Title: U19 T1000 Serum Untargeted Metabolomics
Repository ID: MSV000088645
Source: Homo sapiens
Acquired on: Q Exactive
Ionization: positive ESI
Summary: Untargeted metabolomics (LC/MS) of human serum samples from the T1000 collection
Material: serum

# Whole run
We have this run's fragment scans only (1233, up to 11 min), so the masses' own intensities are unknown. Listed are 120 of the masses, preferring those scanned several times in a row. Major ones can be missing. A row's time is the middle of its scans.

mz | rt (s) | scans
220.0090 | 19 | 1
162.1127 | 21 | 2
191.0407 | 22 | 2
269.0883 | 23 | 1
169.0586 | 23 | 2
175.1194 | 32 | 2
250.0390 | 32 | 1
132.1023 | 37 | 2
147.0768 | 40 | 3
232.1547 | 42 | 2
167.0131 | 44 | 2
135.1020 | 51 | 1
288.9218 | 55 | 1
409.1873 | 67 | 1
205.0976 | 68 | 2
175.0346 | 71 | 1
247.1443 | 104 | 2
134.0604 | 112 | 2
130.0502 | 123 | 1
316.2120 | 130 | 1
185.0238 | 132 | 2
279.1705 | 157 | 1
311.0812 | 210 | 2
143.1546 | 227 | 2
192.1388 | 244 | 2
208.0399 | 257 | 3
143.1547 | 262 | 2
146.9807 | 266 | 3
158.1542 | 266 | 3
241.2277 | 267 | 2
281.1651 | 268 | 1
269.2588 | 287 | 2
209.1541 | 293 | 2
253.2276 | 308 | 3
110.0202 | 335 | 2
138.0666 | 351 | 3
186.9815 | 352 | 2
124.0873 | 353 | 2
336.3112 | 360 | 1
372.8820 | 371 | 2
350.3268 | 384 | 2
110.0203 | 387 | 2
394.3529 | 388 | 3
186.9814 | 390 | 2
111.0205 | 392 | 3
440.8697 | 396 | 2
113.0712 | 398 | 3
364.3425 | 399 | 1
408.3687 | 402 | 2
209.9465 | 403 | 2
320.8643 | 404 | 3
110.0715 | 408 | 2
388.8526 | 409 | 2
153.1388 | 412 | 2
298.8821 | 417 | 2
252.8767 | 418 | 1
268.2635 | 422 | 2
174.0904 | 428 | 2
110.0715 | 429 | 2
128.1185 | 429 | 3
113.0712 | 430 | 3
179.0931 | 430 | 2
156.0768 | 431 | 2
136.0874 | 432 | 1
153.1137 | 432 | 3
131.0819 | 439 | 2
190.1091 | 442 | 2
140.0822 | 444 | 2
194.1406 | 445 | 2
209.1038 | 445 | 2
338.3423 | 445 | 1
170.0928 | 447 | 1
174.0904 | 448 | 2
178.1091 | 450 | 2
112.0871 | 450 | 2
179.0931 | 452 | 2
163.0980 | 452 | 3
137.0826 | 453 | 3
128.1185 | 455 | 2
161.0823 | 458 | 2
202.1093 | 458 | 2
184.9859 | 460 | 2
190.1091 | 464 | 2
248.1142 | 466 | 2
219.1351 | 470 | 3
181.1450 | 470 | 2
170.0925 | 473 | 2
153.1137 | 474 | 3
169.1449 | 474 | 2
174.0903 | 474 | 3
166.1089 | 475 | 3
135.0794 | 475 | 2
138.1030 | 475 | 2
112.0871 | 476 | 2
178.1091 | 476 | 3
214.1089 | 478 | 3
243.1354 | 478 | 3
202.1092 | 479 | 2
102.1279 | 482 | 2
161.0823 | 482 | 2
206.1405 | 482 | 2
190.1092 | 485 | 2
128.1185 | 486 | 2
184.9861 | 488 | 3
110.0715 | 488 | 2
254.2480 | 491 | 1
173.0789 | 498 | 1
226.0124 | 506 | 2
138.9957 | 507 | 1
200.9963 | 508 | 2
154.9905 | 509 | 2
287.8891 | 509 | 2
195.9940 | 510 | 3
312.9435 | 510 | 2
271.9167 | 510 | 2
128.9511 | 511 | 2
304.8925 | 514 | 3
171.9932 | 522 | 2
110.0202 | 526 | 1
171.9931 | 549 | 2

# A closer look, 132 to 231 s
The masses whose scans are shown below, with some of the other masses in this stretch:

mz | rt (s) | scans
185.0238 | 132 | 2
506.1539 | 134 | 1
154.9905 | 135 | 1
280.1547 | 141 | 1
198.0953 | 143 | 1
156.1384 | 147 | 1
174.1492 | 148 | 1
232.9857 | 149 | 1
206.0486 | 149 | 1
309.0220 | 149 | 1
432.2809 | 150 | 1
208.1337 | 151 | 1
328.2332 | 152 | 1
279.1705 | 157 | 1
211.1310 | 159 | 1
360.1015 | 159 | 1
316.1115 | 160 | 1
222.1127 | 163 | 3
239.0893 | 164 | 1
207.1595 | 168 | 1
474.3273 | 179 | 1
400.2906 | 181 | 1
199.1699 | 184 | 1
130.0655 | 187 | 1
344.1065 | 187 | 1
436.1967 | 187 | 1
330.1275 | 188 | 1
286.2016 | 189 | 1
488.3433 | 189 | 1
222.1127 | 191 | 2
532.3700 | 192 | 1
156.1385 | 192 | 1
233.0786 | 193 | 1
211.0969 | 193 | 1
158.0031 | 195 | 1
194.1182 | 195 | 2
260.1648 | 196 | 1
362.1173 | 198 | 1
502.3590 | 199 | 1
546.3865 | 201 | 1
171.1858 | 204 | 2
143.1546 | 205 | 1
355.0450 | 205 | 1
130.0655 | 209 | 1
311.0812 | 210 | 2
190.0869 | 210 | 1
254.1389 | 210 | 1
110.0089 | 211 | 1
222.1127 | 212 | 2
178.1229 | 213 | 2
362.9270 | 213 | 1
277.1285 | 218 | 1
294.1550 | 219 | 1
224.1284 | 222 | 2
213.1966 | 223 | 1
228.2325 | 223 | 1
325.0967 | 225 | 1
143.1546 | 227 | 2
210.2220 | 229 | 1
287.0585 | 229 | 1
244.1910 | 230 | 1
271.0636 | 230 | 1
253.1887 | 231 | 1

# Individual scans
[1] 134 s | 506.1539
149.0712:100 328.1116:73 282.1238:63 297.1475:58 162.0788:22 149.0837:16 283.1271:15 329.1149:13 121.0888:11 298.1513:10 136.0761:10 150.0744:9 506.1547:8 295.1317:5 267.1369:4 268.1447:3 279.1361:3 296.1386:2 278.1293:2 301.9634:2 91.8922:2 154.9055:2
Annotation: By mass alone: 136.0761 C8H10NO+. Ranked ion formulas (unconfirmed): C24H25N3NaO8+, score 0.17. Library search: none.

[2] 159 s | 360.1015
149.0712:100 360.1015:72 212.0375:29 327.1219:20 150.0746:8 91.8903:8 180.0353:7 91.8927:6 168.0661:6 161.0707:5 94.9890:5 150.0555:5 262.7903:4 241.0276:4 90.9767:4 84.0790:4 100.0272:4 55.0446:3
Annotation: Likely Omeprazole sulfide 5-carboxylic acid, COc1ccc2nc(SCc3ncc(C(=O)O)c(OC)c3C)[nH]c2c1 (C17H17N3O4S, [M+H]+). Estimated probability 0.90. Class: Benzimidazoles.
Peaks: 360.1015 = precursor | 327.1219 = C17H17N3O4+• | 241.0276 = C9H9N2O4S+ | 212.0375 = C9H10NO3S+ | 168.0661 = C8H10NO3+ | 161.0707 = C9H9N2O+ | 150.0555 = C8H8NO2+ | 149.0712 = C8H9N2O+
Possible structures for C17H17N3O4S [M+H]+ (probability): Omeprazole sulfide 5-carboxylic acid, COc1ccc2nc(SCc3ncc(C(=O)O)c(OC)c3C)[nH]c2c1 (90%) | something else (10%)

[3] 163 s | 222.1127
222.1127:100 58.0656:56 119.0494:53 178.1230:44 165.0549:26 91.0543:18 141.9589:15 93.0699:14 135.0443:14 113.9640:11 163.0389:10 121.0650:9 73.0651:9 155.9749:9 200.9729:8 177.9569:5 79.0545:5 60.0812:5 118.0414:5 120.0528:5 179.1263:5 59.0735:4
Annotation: Composition C12H16NO3+; not identified further. Estimated probability 1.00.
Peaks: 222.1127 = precursor | 178.1230 = C11H16NO+ | 165.0549 = C9H9O3+ | 163.0389 = C9H7O3+ | 135.0443 = C8H7O2+ | 121.0650 = C8H9O+ | 119.0494 = C8H7O+ | 93.0699 = C7H9+ | 91.0543 = C7H7+ | 79.0545 = C6H7+ | 73.0651 = C4H9O+ | 60.0812 = C3H10N+ | 58.0656 = C3H8N+

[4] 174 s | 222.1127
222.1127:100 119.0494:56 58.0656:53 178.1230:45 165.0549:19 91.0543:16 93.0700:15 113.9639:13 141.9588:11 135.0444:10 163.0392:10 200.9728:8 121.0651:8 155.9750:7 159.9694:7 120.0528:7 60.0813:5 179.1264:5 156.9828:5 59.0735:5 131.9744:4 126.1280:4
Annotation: Composition C12H16NO3+; not identified further. Estimated probability 1.00.
Peaks: 222.1127 = precursor | 178.1230 = C11H16NO+ | 165.0549 = C9H9O3+ | 163.0392 = C9H7O3+ | 135.0444 = C8H7O2+ | 121.0651 = C8H9O+ | 119.0494 = C8H7O+ | 93.0700 = C7H9+ | 91.0543 = C7H7+ | 60.0813 = C3H10N+ | 58.0656 = C3H8N+

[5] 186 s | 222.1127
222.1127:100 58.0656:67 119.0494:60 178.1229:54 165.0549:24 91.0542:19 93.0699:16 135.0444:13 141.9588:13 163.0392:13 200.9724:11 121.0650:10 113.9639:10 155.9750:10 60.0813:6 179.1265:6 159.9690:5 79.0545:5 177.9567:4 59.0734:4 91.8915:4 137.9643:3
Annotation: Composition C12H16NO3+; not identified further. Estimated probability 1.00.
Peaks: 222.1127 = precursor | 178.1229 = C11H16NO+ | 165.0549 = C9H9O3+ | 163.0392 = C9H7O3+ | 135.0444 = C8H7O2+ | 121.0650 = C8H9O+ | 119.0494 = C8H7O+ | 93.0699 = C7H9+ | 91.0542 = C7H7+ | 79.0545 = C6H7+ | 60.0813 = C3H10N+ | 58.0656 = C3H8N+

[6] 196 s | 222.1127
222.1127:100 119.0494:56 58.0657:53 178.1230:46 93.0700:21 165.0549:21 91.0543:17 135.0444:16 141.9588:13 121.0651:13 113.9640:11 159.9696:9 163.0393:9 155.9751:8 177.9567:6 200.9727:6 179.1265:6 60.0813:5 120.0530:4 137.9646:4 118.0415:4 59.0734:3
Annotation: Composition C12H16NO3+; not identified further. Estimated probability 1.00.
Peaks: 222.1127 = precursor | 178.1230 = C11H16NO+ | 165.0549 = C9H9O3+ | 163.0393 = C9H7O3+ | 135.0444 = C8H7O2+ | 121.0651 = C8H9O+ | 119.0494 = C8H7O+ | 93.0700 = C7H9+ | 91.0543 = C7H7+ | 60.0813 = C3H10N+ | 58.0657 = C3H8N+

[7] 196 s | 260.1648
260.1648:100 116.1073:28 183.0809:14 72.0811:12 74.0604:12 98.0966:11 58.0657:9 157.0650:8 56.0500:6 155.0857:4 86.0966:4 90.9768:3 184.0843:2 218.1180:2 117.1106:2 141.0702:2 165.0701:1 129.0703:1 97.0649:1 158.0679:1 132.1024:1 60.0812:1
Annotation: C16H22NO2+; most likely C16H21NO2 as [M+H]+. No structure assigned. Estimated probability 1.00. Class: Naphthalenes.
Peaks: 260.1648 = precursor | 218.1180 = C13H16NO2+ | 183.0809 = C13H11O+ | 165.0701 = C13H9+ | 157.0650 = C11H9O+ | 155.0857 = C12H11+ | 141.0702 = C11H9+ | 116.1073 = C6H14NO+ | 98.0966 = C6H12N+ | 86.0966 = C5H12N+ | 74.0604 = C3H8NO+ | 72.0811 = C4H10N+ | 58.0657 = C3H8N+ | 56.0500 = C3H6N+

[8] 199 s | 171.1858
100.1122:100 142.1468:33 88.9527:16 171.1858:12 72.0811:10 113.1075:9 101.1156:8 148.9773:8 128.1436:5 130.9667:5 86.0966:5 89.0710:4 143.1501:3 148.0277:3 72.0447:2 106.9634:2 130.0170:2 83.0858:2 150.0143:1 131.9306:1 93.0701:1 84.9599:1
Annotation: C10H23N2+; most likely C10H22N2 as [M+H]+. No structure assigned. Estimated probability 0.89.
Peaks: 171.1858 = precursor | 128.1436 = C8H18N+ | 113.1075 = C6H13N2+ | 100.1122 = C6H14N+ | 86.0966 = C5H12N+ | 72.0811 = C4H10N+
Possible structures for C10H22N2 [M+H]+ (probability): N,N,N',N'-tetraethylethene-1,2-diamine, CCN(C=CN(CC)CC)CC (17%) | something else (83%)

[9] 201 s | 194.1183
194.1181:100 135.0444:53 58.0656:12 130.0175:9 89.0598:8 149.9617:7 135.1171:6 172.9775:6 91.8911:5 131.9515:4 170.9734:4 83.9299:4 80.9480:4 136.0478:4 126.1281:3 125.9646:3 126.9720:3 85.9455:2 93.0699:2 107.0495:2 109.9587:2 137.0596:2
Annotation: Best ion formula, uncertain: C11H16NO2+. Estimated probability 0.62.
Peaks: 194.1181 = precursor | 135.1171 = C10H15+ | 135.0444 = C8H7O2+ | 107.0495 = C7H7O+ | 93.0699 = C7H9+ | 58.0656 = C3H8N+
Possible structures (probability): (3-carboxyphenyl)methyl-trimethylazanium, C[N+](C)(C)Cc1cccc(C(=O)O)c1 as [M]+ (34%) | (4-carboxyphenyl)methyl-trimethylazanium, C[N+](C)(C)Cc1ccc(C(=O)O)cc1 as [M]+ (12%) | 1,3-Benzodioxolylbutanamine, CCC(N)Cc1ccc2c(c1)OCO2 as [M+H]+ (5%) | something else (49%)

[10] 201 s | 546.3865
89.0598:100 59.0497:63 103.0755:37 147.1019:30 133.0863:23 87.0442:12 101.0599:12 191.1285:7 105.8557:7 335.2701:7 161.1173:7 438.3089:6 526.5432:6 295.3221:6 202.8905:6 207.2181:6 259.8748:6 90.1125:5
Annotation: Best ion formula, uncertain: C25H56NO11+. Estimated probability 0.61. Class: Organooxygen compounds.
Peaks: 191.1285 = C9H19O4+ | 161.1173 = C8H17O3+ | 147.1019 = C7H15O3+ | 133.0863 = C6H13O3+ | 103.0755 = C5H11O2+ | 101.0599 = C5H9O2+ | 89.0598 = C4H9O2+ | 87.0442 = C4H7O2+ | 59.0497 = C3H7O+
Possible structures for C25H52O11 [M+NH4]+ (probability): CCCCOCCOCCOCCOCCOCCOCCOCCOCCOCCOCCOC (24%) | something else (76%)

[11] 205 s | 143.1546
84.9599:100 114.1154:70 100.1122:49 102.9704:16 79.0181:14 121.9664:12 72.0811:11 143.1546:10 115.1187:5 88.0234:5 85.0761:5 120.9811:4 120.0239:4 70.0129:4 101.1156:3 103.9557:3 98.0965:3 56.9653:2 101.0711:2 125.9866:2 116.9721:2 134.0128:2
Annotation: C8H19N2+; most likely C8H18N2 as [M+H]+. No structure assigned. Some main peaks are unassigned, so the spectrum may be mixed.

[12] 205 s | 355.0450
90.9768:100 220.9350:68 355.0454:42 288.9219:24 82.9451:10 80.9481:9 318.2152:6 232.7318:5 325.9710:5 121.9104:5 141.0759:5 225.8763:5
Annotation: Likely inorganic or metal-containing ion. Estimated probability 0.80.

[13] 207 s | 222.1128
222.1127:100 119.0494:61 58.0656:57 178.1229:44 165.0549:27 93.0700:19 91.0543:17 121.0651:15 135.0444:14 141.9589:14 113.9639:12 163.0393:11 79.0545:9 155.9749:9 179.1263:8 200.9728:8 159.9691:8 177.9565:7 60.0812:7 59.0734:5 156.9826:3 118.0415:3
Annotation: Composition C12H16NO3+; not identified further. Estimated probability 1.00.
Peaks: 222.1127 = precursor | 178.1229 = C11H16NO+ | 165.0549 = C9H9O3+ | 163.0393 = C9H7O3+ | 135.0444 = C8H7O2+ | 121.0651 = C8H9O+ | 119.0494 = C8H7O+ | 93.0700 = C7H9+ | 91.0543 = C7H7+ | 79.0545 = C6H7+ | 60.0812 = C3H10N+ | 58.0656 = C3H8N+

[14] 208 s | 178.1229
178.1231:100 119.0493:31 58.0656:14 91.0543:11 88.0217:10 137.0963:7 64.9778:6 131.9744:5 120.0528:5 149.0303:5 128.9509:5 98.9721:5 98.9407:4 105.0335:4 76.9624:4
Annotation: Composition C11H16NO+; not identified further. Estimated probability 1.00.
Peaks: 178.1231 = precursor | 137.0963 = C9H13O+ | 119.0493 = C8H7O+ | 105.0335 = C7H5O+ | 91.0543 = C7H7+ | 58.0656 = C3H8N+

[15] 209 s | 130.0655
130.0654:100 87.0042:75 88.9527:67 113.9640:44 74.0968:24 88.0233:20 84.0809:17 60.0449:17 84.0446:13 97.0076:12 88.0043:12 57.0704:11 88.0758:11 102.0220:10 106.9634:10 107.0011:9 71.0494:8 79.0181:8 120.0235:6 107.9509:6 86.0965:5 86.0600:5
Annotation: Composition C9H8N+; not identified further. Possibly formed in the source. Some main peaks are unassigned, so the spectrum may be mixed.

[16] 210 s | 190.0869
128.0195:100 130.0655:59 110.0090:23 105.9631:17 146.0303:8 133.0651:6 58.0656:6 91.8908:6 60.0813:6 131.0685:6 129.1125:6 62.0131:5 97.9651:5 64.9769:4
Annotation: Composition C11H12NO2+; not identified further. Some main peaks are unassigned, so the spectrum may be mixed.

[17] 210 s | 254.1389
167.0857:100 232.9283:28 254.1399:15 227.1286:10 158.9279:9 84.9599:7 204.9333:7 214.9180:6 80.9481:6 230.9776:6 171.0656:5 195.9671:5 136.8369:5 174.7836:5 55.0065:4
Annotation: Composition C13H20NO4+; not identified further. A better scan would help confirm this.

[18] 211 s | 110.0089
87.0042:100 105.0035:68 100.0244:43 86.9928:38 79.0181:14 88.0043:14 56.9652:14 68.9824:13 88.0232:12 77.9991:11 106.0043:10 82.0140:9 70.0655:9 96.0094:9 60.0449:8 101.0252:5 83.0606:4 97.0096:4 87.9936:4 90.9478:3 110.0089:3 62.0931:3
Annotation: Likely magnesium adduct ion: MgC3H4NO2+. Estimated probability 0.94.

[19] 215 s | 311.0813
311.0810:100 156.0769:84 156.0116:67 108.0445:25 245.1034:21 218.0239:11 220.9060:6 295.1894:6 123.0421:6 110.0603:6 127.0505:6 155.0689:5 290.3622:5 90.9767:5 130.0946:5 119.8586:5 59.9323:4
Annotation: [M+H]+, C12H14N4O4S, N(c1cc(OC)nc(OC)n1)S(=O)(=O)c1ccc(N)cc1, Sulfadimethoxine [level 2] Isomers are not excluded. Class: Benzenoids / Benzene and substituted derivatives.
Peaks: 311.0810 = precursor | 245.1034 = C12H13N4O2+ | 218.0239 = C6H8N3O4S+ | 156.0769 = C6H10N3O2+ | 156.0116 = C6H6NO2S+ | 108.0445 = C6H6NO+

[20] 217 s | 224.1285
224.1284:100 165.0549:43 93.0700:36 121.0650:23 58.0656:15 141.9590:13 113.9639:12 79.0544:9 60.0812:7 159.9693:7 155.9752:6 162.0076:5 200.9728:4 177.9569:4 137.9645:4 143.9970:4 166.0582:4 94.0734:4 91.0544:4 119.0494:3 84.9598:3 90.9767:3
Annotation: Composition C12H18NO3+; not identified further. Estimated probability 1.00.
Peaks: 224.1284 = precursor | 165.0549 = C9H9O3+ | 121.0650 = C8H9O+ | 119.0494 = C8H7O+ | 93.0700 = C7H9+ | 91.0544 = C7H7+ | 79.0544 = C6H7+ | 60.0812 = C3H10N+ | 58.0656 = C3H8N+

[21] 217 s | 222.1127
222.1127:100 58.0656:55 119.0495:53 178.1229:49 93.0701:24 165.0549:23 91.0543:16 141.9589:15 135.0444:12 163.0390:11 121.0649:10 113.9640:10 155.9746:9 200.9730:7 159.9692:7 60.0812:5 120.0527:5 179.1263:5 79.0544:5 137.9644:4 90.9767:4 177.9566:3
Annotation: Composition C12H16NO3+; not identified further. Estimated probability 1.00.
Peaks: 222.1127 = precursor | 178.1229 = C11H16NO+ | 165.0549 = C9H9O3+ | 163.0390 = C9H7O3+ | 135.0444 = C8H7O2+ | 121.0649 = C8H9O+ | 119.0495 = C8H7O+ | 93.0701 = C7H9+ | 91.0543 = C7H7+ | 79.0544 = C6H7+ | 60.0812 = C3H10N+ | 58.0656 = C3H8N+

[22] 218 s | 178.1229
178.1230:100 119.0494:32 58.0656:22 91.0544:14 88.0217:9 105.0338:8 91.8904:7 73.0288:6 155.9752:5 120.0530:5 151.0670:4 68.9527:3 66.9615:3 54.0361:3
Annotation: Composition C11H16NO+; not identified further. Estimated probability 1.00.
Peaks: 178.1230 = precursor | 119.0494 = C8H7O+ | 105.0338 = C7H5O+ | 91.0544 = C7H7+ | 58.0656 = C3H8N+
Possible structures for C11H16NO [M]+ (probability): trimethyl(phenacyl)azanium, C[N+](C)(C)CC(=O)c1ccccc1 (22%) | (2-formylphenyl)methyl-trimethylazanium, C[N+](C)(C)Cc1ccccc1C=O (14%) | (3-formylphenyl)methyl-trimethylazanium, C[N+](C)(C)Cc1cccc(C=O)c1 (10%) | (4-formylphenyl)methyl-trimethylazanium, C[N+](C)(C)Cc1ccc(C=O)cc1 (3%) | something else (51%)

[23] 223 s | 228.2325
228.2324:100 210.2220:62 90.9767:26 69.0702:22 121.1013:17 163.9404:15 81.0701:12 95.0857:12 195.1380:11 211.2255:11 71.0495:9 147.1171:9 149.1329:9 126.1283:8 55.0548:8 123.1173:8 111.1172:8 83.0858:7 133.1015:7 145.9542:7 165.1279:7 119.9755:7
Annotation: Composition C14H30NO+; not identified further. Estimated probability 0.96.
Peaks: 228.2324 = precursor | 210.2220 = C14H28N+ | 126.1283 = C8H16N+ | 123.1173 = C9H15+ | 121.1013 = C9H13+ | 111.1172 = C8H15+ | 95.0857 = C7H11+ | 83.0858 = C6H11+ | 81.0701 = C6H9+ | 71.0495 = C4H7O+ | 69.0702 = C5H9+ | 55.0548 = C4H7+

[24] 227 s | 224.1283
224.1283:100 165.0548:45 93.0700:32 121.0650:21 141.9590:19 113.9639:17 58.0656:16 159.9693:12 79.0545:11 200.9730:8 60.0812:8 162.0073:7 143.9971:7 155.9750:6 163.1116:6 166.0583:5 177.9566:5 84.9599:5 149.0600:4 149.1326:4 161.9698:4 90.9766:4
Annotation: Composition C12H18NO3+; not identified further. Estimated probability 1.00.
Peaks: 224.1283 = precursor | 165.0548 = C9H9O3+ | 163.1116 = C11H15O+ | 149.1326 = C11H17+ | 149.0600 = C9H9O2+ | 121.0650 = C8H9O+ | 93.0700 = C7H9+ | 79.0545 = C6H7+ | 60.0812 = C3H10N+ | 58.0656 = C3H8N+

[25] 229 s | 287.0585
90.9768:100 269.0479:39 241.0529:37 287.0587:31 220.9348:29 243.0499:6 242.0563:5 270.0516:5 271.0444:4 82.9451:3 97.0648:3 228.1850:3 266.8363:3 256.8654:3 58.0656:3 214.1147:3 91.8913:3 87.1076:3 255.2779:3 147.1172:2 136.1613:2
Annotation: Best ion formula, uncertain: C15H12ClN2O2+. Some main peaks are unassigned, so the spectrum may be mixed.

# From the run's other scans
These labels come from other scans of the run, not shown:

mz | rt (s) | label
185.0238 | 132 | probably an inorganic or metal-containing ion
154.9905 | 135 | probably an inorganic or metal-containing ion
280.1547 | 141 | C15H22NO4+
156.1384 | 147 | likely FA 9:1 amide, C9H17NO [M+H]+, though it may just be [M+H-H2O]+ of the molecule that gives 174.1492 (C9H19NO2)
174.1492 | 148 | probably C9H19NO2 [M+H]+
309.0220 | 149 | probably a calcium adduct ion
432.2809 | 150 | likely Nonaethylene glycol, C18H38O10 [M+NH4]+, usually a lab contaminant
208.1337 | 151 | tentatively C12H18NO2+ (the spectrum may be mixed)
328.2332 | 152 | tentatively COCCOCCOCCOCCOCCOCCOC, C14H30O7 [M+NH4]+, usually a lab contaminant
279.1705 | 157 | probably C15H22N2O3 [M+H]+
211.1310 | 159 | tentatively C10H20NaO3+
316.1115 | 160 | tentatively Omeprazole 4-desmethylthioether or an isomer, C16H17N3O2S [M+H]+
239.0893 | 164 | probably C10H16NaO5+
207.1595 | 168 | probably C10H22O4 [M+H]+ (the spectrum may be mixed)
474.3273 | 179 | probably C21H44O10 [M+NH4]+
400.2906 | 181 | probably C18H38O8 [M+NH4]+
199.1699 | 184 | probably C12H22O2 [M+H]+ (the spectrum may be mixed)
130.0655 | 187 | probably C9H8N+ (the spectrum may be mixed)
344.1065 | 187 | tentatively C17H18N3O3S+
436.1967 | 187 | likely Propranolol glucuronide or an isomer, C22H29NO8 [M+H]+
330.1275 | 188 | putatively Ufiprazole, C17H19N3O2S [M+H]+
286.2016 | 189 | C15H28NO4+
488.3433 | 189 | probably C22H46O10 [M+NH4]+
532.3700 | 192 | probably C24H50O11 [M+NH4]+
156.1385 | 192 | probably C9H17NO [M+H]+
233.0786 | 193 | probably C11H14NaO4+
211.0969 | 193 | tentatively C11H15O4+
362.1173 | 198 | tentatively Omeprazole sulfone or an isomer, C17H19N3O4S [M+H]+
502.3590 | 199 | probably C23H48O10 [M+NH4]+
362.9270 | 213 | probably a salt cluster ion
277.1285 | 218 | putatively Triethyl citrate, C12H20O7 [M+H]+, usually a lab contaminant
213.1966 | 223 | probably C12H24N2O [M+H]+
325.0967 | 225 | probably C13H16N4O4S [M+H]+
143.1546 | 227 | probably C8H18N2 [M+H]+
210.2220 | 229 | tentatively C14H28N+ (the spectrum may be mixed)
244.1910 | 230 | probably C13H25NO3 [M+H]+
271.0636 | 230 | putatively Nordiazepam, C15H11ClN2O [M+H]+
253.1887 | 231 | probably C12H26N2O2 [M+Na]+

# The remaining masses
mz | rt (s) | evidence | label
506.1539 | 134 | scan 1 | unassigned
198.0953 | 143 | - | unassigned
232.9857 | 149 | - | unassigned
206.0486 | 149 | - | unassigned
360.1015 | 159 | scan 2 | likely Omeprazole sulfide 5-carboxylic acid, C17H17N3O4S [M+H]+
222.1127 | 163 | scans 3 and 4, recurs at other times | C12H16NO3+ (perhaps background, or a peak's tail)
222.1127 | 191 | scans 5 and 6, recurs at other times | C12H16NO3+ (perhaps background, or a peak's tail)
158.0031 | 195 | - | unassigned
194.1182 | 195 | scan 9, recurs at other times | tentatively C11H16NO2+ (perhaps background, or a peak's tail)
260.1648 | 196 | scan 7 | probably C16H21NO2 [M+H]+
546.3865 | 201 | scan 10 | tentatively C25H56NO11+
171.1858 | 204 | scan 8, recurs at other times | probably C10H22N2 [M+H]+ (perhaps background, or a peak's tail)
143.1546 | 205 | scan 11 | probably C8H18N2 [M+H]+ (the spectrum may be mixed)
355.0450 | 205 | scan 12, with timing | probably [M+2Na-H]+ of the molecule that gives 311.0812 (putatively Sulfadimethoxine), often an added standard
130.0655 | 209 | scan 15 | probably C9H8N+ (the spectrum may be mixed)
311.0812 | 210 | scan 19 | putatively Sulfadimethoxine, C12H14N4O4S [M+H]+, often an added standard
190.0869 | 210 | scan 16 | probably C11H12NO2+ (the spectrum may be mixed)
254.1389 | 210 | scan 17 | probably C13H20NO4+
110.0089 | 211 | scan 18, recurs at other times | probably a magnesium adduct ion (perhaps background, or a peak's tail)
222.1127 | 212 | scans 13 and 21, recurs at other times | C12H16NO3+ (perhaps background, or a peak's tail)
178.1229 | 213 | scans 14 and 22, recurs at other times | C11H16NO+ (perhaps background, or a peak's tail)
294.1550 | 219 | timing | probably [M+NH4]+ of the molecule that gives 277.1285 (putatively Triethyl citrate), usually a lab contaminant
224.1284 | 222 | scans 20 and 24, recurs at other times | C12H18NO3+ (perhaps background, or a peak's tail)
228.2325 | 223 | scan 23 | C14H30NO+
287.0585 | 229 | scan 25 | tentatively C15H12ClN2O2+ (the spectrum may be mixed)

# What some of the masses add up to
- At 210 s, 2 masses probably come from one molecule, putatively Sulfadimethoxine (C12H14N4O4S), often an added standard: 311.0812 [M+H]+ and 355.0450 [M+2Na-H]+.
- At 218 s, 2 masses probably come from one molecule, putatively Triethyl citrate (C12H20O7), usually a lab contaminant: 277.1285 [M+H]+ and 294.1550 [M+NH4]+.